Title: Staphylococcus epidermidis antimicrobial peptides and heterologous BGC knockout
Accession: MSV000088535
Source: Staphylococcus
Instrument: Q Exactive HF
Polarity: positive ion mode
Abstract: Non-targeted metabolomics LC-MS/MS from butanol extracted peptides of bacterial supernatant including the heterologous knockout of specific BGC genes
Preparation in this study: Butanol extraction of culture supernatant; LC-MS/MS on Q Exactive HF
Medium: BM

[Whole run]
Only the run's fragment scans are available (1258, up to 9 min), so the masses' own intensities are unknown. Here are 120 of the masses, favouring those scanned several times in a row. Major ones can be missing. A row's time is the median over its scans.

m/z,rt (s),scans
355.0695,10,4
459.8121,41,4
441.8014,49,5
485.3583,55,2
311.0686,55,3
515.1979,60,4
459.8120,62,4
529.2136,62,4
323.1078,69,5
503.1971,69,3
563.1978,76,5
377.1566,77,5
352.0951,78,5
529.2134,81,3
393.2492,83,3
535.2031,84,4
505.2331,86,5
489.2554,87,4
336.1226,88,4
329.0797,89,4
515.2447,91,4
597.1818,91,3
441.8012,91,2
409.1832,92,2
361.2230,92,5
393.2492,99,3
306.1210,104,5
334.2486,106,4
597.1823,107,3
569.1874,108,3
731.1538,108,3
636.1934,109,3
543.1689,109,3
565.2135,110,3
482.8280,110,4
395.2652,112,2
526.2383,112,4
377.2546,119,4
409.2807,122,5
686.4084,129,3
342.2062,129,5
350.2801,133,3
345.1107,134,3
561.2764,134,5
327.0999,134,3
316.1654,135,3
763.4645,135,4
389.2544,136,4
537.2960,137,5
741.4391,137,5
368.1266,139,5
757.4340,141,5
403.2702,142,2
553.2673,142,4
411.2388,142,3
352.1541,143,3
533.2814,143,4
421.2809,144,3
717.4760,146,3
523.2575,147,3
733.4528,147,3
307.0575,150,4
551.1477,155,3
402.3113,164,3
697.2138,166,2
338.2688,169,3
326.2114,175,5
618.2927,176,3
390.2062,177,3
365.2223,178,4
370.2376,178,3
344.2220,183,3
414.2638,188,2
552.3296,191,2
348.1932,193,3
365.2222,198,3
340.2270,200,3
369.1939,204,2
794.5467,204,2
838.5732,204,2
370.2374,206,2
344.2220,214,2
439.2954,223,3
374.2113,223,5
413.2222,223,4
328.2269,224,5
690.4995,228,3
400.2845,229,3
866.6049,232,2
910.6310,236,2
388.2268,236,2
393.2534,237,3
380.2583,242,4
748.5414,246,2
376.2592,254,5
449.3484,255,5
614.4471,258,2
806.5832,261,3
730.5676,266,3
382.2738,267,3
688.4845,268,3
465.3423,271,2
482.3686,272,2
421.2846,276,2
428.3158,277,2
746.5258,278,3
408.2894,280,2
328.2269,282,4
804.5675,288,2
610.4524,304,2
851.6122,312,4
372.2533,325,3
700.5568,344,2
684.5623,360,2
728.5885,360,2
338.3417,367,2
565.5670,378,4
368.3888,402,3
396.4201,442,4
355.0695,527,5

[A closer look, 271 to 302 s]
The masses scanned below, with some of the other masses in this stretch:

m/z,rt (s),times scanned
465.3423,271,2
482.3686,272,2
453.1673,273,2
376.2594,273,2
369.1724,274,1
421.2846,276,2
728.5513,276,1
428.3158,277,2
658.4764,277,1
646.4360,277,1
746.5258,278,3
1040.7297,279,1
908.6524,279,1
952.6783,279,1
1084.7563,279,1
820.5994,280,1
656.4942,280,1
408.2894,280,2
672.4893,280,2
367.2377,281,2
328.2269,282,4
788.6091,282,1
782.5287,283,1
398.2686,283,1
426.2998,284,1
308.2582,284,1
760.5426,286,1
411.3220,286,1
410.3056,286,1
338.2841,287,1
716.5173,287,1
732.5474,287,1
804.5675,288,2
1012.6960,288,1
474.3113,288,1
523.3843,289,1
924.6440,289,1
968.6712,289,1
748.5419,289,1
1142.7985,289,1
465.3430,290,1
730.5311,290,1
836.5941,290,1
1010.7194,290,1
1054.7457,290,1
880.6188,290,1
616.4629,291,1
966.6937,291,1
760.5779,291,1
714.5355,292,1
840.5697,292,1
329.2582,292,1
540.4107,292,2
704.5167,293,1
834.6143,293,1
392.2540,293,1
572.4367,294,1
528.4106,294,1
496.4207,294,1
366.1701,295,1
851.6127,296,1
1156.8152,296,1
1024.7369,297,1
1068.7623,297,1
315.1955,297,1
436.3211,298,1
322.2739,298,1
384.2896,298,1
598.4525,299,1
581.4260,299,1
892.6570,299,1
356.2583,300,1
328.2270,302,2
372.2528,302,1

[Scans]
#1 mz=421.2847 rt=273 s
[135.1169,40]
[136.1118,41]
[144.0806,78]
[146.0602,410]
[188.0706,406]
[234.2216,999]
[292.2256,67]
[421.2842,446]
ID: Composition C27H37N2O2+; not identified further. Estimated probability 0.95.

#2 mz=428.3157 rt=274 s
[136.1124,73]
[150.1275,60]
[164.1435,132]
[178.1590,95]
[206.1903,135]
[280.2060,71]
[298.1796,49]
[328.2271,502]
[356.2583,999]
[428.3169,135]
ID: Composition C27H42NO3+; not identified further. Estimated probability 0.96.

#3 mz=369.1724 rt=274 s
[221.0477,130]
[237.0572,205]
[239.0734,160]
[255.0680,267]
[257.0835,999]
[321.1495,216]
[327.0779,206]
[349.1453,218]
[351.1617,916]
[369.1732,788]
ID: Tentative formulas, best first: C20H22FN4O2+ 0.57. The first would be C20H21FN4O2 as [M+H]+. Losses from the precursor: H2O to 351.1617.

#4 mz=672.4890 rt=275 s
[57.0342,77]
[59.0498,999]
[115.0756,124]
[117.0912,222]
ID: Ion C33H70NO12+, likely [M+NH4]+ of C33H66O12; structure open. Estimated probability 0.97. Likely class: Organooxygen compounds.
Ranked candidates for C33H66O12 [M+NH4]+: CC(O)COC(C)COC(C)COC(C)COC(C)COC(C)COC(C)COC(C)COC(C)COC(C)COCC1CO1 (in silico) (8%); CC(CO)OCC(C)OCC(C)OCC(C)OCC(C)OCC(C)OCC(C)OCC(C)OCC(C)OCC(C)OCC1CO1 (in silico) (3%); not listed (89%)

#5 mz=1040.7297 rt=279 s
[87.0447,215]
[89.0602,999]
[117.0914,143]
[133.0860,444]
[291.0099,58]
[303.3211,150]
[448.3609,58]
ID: Tentative composition C50H106NO20+. Estimated probability 0.65.
Ranked candidates for C50H102O20 [M+NH4]+: CCCCCCCCCCCCOCCOCCOCCOCCOCCOCCOCCOCCOCCOCCOCCOCCOCCOCCOCCOCCOCCOCCOCCO (52%); not listed (48%)

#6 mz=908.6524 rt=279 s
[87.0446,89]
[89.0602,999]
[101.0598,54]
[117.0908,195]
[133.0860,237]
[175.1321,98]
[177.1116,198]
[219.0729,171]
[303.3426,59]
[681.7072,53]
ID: Ion C44H94NO17+, likely [M+NH4]+ of C44H90O17; structure open. Estimated probability 0.91. Likely class: Organooxygen compounds.

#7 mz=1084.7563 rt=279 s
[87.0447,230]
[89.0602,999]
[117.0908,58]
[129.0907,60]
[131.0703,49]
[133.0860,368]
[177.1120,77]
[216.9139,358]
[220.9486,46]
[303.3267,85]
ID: Tentatively CCCCCCCCCCCCOCCOCCOCCOCCOCCOCCOCCOCCOCCOCCOCCOCCOCCOCCOCCOCCOCCOCCOCCOCCO or a related isomer (C52H106O21, [M+NH4]+). Estimated probability 0.50.
Ranked candidates for C52H106O21 [M+NH4]+: CCCCCCCCCCCCOCCOCCOCCOCCOCCOCCOCCOCCOCCOCCOCCOCCOCCOCCOCCOCCOCCOCCOCCOCCO (43%); not listed (57%)

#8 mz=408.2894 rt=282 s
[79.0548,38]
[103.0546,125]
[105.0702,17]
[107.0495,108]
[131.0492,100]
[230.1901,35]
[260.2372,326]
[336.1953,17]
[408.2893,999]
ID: Composition C27H38NO2+; not identified further. Estimated probability 0.99.

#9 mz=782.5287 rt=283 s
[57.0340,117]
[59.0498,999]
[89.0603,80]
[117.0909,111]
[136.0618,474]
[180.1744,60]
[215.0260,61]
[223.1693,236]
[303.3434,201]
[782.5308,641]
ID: Small ions: 136.0618 C5H6N5+, 117.0909 C6H13O2+, 89.0603 C4H9O2+, 59.0498 C3H7O+, 57.0340 C3H5O+.

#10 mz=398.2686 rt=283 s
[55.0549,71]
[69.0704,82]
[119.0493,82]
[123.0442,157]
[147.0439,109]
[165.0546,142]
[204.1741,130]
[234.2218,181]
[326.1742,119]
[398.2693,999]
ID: Tentative composition C25H36NO3+. Estimated probability 0.86.

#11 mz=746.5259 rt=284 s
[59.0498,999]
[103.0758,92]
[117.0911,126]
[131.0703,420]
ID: Ion C36H76NO14+, likely [M+NH4]+ of C36H72O14; structure open. Estimated probability 0.93. Likely class: Organooxygen compounds.
Ranked candidates for C36H72O14 [M+NH4]+: CC(O)COC(C)COC(C)COC(C)COC(C)COC(C)COC(C)COC(C)COC(C)COC(C)COC(C)COCCC(=O)O (16%); not listed (84%)

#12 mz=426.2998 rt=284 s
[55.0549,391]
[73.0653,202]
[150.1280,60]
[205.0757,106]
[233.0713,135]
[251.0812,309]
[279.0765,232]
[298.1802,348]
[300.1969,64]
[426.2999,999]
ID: Composition C27H40NO3+; not identified further. Another ion of the same compound would help confirm this. Estimated probability 0.92.

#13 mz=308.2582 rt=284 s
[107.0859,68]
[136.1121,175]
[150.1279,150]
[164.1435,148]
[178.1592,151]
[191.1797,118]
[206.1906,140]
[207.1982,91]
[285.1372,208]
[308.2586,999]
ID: Composition C19H34NO2+; not identified further. Estimated probability 0.99.

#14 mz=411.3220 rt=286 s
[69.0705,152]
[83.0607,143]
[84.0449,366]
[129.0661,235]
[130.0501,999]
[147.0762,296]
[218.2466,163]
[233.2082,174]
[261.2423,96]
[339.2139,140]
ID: Ion C23H43N2O4+, likely [M+H]+ of C23H42N2O4; structure open. Estimated probability 0.92. Likely class: Carboxylic acids and derivatives.

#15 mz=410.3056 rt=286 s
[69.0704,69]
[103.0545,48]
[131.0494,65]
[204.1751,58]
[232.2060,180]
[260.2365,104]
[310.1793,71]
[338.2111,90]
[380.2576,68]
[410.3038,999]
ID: Small ions: 103.0545 C8H7+, 69.0704 C5H9+.

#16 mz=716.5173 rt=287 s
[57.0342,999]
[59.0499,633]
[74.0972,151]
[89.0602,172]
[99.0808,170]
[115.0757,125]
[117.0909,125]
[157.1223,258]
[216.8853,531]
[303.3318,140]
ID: Tentative composition C35H74NO13+. Estimated probability 0.66.

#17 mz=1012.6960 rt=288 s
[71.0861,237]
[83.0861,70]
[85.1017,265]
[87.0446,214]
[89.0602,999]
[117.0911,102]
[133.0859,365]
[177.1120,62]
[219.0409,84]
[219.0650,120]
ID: Tentatively CCCCCCCCCCOCCOCCOCCOCCOCCOCCOCCOCCOCCOCCOCCOCCOCCOCCOCCOCCOCCOCCOCCO or a related isomer (C48H98O20, [M+NH4]+). Estimated probability 0.50.
Ranked candidates for C48H98O20 [M+NH4]+: CCCCCCCCCCOCCOCCOCCOCCOCCOCCOCCOCCOCCOCCOCCOCCOCCOCCOCCOCCOCCOCCOCCO (28%); not listed (72%)

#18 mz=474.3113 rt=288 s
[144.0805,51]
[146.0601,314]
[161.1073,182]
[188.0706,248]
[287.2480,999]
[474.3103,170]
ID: Small ions: 161.1073 C10H13N2+, 146.0601 C9H8NO+.

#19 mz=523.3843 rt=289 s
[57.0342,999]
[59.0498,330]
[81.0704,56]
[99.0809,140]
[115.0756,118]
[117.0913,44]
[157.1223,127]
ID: Composition C27H55O9+; not identified further. Estimated probability 0.94. Likely class: Organooxygen compounds.

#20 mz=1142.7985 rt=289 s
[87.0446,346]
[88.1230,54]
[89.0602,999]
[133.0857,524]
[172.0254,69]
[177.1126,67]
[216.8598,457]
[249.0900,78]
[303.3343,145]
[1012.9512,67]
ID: Small ions: 89.0602 C4H9O2+, 87.0446 C4H7O2+.

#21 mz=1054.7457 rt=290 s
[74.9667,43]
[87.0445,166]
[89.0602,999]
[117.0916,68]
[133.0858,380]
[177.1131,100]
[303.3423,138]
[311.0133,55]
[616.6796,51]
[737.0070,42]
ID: Small ions: 133.0858 C6H13O3+, 117.0916 C6H13O2+, 89.0602 C4H9O2+, 87.0445 C4H7O2+.

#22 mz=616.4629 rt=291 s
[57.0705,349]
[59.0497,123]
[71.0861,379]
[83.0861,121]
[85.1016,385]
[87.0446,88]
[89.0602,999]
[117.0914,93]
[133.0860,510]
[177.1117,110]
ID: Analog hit: Polidocanol | CCCCCCCCCCCCOCCOCCOCCOCCOCCOCCOCCOCCOCCO | [M+NH4]+ | delta +15.9949 | +O. That gives C30H62O11 ([M+NH4]+). Reads as an extra oxygen (hydroxylated or oxidized form). The formula is firmer than the structure.

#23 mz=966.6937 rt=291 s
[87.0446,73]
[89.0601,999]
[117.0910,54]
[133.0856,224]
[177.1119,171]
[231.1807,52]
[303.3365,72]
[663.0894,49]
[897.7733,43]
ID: Ion C47H100NO18+, likely [M+NH4]+ of C47H96O18; structure open. Estimated probability 0.91.
Ranked candidates for C47H96O18 [M+NH4]+: CCCCCCCCCCCCCOCCOCCOCCOCCOCCOCCOCCOCCOCCOCCOCCOCCOCCOCCOCCOCCOCCO (30%); CC(C)CCCCCCCCCCOCCOCCOCCOCCOCCOCCOCCOCCOCCOCCOCCOCCOCCOCCOCCOCCOCCO (11%); not listed (59%)

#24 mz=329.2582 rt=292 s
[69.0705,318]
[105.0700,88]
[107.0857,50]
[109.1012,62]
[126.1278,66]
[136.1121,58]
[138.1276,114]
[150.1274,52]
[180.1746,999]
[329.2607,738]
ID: Small ions: 138.1276 C9H16N+, 126.1278 C8H16N+, 109.1012 C8H13+, 105.0700 C8H9+, 69.0705 C5H9+.

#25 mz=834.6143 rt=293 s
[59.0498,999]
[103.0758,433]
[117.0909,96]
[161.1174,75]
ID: Small ions: 161.1174 C8H17O3+, 117.0909 C6H13O2+, 103.0758 C5H11O2+.

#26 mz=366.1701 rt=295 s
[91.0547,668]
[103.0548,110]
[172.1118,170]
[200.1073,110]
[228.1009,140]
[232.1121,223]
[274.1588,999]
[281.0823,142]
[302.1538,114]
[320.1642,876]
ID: Composition C22H24NO4+; not identified further. Estimated probability 0.92.

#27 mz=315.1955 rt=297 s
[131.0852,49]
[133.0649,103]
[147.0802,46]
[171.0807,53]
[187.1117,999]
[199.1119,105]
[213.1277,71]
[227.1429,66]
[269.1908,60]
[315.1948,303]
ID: [M+H]+ of C20H26O3. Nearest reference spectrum 1,4a-dimethyl-9-oxo-7-propan-2-yl-3,4,10,10a-tetrahydro-2H-phenanthrene-1-carboxylic acid, C1CC(C)(C(=O)O)C2CC(=O)c3cc(C(C)C)ccc3C2(C)C1; the fit is partial, so an isomer is as likely. Compound class: Lipids and lipid-like molecules / Prenol lipids.

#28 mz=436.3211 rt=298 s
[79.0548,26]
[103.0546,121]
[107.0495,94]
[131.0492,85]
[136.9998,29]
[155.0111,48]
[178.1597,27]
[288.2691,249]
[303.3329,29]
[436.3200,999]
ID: Composition C29H42NO2+; not identified further. Estimated probability 0.99.

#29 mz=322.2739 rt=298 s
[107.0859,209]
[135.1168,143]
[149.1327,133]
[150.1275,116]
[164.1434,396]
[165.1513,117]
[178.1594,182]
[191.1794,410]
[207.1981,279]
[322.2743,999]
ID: Ion C20H36NO2+, likely [M+H]+ of C20H35NO2; structure open. Estimated probability 0.98. Likely class: Carboxylic acids and derivatives.

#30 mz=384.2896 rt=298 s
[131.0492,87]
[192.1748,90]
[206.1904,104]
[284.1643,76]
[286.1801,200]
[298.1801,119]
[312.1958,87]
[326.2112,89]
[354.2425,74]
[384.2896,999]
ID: Composition C25H38NO2+; not identified further. Estimated probability 0.90.

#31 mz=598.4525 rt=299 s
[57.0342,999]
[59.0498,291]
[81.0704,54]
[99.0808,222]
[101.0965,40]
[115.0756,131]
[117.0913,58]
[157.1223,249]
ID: Ion C30H64NO10+, likely [M+NH4]+ of C30H60O10; structure open. Estimated probability 0.95. Likely class: Organooxygen compounds.
Ranked candidates for C30H60O10 [M+NH4]+: C=CCOCC(C)OCC(C)OCC(C)OCC(C)OCC(C)OCC(C)OCC(C)OCC(C)OCC(C)O (in silico) (18%); C=CCOC(C)COC(C)COC(C)COC(C)COC(C)COC(C)COC(C)COC(C)COC(C)CO (in silico) (5%); not listed (77%)

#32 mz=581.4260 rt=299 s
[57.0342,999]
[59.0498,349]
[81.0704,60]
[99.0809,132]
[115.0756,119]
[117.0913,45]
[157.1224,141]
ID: Comes out with scan 31, and together they fit one molecule, C30H60O10, as [M+NH4]+ there and [M+H]+ here. That would make the ion C30H61O10+.

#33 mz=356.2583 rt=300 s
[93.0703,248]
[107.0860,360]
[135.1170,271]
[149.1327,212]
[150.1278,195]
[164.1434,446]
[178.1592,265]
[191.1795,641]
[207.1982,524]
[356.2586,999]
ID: Composition C23H34NO2+; not identified further. Estimated probability 0.99.

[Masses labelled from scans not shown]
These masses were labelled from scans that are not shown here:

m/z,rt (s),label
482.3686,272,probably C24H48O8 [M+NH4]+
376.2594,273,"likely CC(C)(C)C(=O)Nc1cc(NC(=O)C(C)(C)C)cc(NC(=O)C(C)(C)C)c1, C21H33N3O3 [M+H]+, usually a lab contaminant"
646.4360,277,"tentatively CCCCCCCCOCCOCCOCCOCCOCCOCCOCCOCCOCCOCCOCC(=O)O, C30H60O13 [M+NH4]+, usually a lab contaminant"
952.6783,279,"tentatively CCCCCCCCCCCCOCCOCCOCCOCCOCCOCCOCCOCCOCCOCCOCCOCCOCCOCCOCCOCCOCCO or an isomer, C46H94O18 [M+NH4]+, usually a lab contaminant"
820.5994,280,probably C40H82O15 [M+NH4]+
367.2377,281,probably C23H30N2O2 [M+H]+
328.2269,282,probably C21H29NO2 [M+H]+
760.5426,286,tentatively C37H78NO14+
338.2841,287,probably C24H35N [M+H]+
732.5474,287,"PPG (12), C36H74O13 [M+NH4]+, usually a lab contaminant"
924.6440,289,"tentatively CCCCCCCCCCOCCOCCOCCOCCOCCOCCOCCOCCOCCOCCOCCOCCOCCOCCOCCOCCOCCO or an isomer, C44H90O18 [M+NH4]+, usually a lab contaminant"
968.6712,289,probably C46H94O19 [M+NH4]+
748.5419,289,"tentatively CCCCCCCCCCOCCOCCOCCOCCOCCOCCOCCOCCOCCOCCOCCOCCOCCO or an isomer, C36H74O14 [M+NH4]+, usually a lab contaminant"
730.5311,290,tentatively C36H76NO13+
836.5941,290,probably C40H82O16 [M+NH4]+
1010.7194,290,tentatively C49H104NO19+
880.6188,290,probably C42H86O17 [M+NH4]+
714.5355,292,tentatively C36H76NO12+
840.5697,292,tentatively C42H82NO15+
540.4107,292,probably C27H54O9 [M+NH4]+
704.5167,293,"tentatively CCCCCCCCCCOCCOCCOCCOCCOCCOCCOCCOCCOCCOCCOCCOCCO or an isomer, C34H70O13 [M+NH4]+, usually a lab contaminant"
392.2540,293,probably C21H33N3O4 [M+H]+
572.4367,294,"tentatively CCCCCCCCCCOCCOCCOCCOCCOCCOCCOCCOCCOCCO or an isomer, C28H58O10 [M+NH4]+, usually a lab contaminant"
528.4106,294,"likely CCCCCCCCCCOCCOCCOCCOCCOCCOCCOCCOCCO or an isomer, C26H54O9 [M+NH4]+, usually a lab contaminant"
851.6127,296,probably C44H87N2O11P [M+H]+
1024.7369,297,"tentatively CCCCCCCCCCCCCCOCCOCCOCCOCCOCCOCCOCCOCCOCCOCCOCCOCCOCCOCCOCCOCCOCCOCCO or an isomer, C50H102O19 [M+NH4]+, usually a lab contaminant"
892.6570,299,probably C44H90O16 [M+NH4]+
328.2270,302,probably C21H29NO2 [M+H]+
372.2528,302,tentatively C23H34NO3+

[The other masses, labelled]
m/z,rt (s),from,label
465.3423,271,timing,probably [M+H]+ of the molecule that gives 482.3686 (C24H48O8)
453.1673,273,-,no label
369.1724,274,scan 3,no label
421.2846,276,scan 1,C27H37N2O2+
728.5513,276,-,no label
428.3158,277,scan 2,C27H42NO3+
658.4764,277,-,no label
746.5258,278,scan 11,probably C36H72O14 [M+NH4]+
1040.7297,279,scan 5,tentatively C50H106NO20+
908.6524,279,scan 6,probably C44H90O17 [M+NH4]+
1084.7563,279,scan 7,"tentatively CCCCCCCCCCCCOCCOCCOCCOCCOCCOCCOCCOCCOCCOCCOCCOCCOCCOCCOCCOCCOCCOCCOCCOCCO or an isomer, C52H106O21 [M+NH4]+, usually a lab contaminant"
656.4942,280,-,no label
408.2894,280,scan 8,C27H38NO2+
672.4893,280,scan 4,probably C33H66O12 [M+NH4]+
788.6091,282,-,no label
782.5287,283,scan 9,no label
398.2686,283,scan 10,tentatively C25H36NO3+
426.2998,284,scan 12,probably C27H40NO3+
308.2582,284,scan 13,C19H34NO2+
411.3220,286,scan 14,probably C23H42N2O4 [M+H]+
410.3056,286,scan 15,no label
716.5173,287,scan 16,tentatively C35H74NO13+
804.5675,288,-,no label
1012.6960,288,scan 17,"tentatively CCCCCCCCCCOCCOCCOCCOCCOCCOCCOCCOCCOCCOCCOCCOCCOCCOCCOCCOCCOCCOCCOCCO or an isomer, C48H98O20 [M+NH4]+, usually a lab contaminant"
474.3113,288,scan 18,no label
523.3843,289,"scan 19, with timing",probably [M+H]+ of the molecule that gives 540.4107 (C27H54O9)
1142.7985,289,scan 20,no label
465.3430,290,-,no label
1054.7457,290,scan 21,no label
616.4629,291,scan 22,probably C30H62O11 [M+NH4]+
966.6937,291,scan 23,probably C47H96O18 [M+NH4]+
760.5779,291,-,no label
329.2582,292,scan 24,no label
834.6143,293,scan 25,no label
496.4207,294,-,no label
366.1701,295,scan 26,C22H24NO4+
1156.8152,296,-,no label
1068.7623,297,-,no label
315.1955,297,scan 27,"tentatively 1,4a-dimethyl-9-oxo-7-propan-2-yl-3,4,10,10a-tetrahydro-2H-phenanthrene-1-carboxylic acid or an isomer, C20H26O3 [M+H]+"
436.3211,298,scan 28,C29H42NO2+
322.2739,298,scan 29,probably C20H35NO2 [M+H]+
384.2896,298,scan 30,C25H38NO2+
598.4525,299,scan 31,probably C30H60O10 [M+NH4]+
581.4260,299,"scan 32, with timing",probably [M+H]+ of the molecule that gives 598.4525 (C30H60O10)
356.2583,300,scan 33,C23H34NO2+

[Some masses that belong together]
- At 272 s, 2 masses probably come from one molecule, C24H48O8: 482.3686 [M+NH4]+ and 465.3423 [M+H]+.
- At 292 s, 2 masses probably come from one molecule, C27H54O9: 540.4107 [M+NH4]+ and 523.3843 [M+H]+.
- At 299 s, 2 masses probably come from one molecule, C30H60O10: 598.4525 [M+NH4]+ and 581.4260 [M+H]+.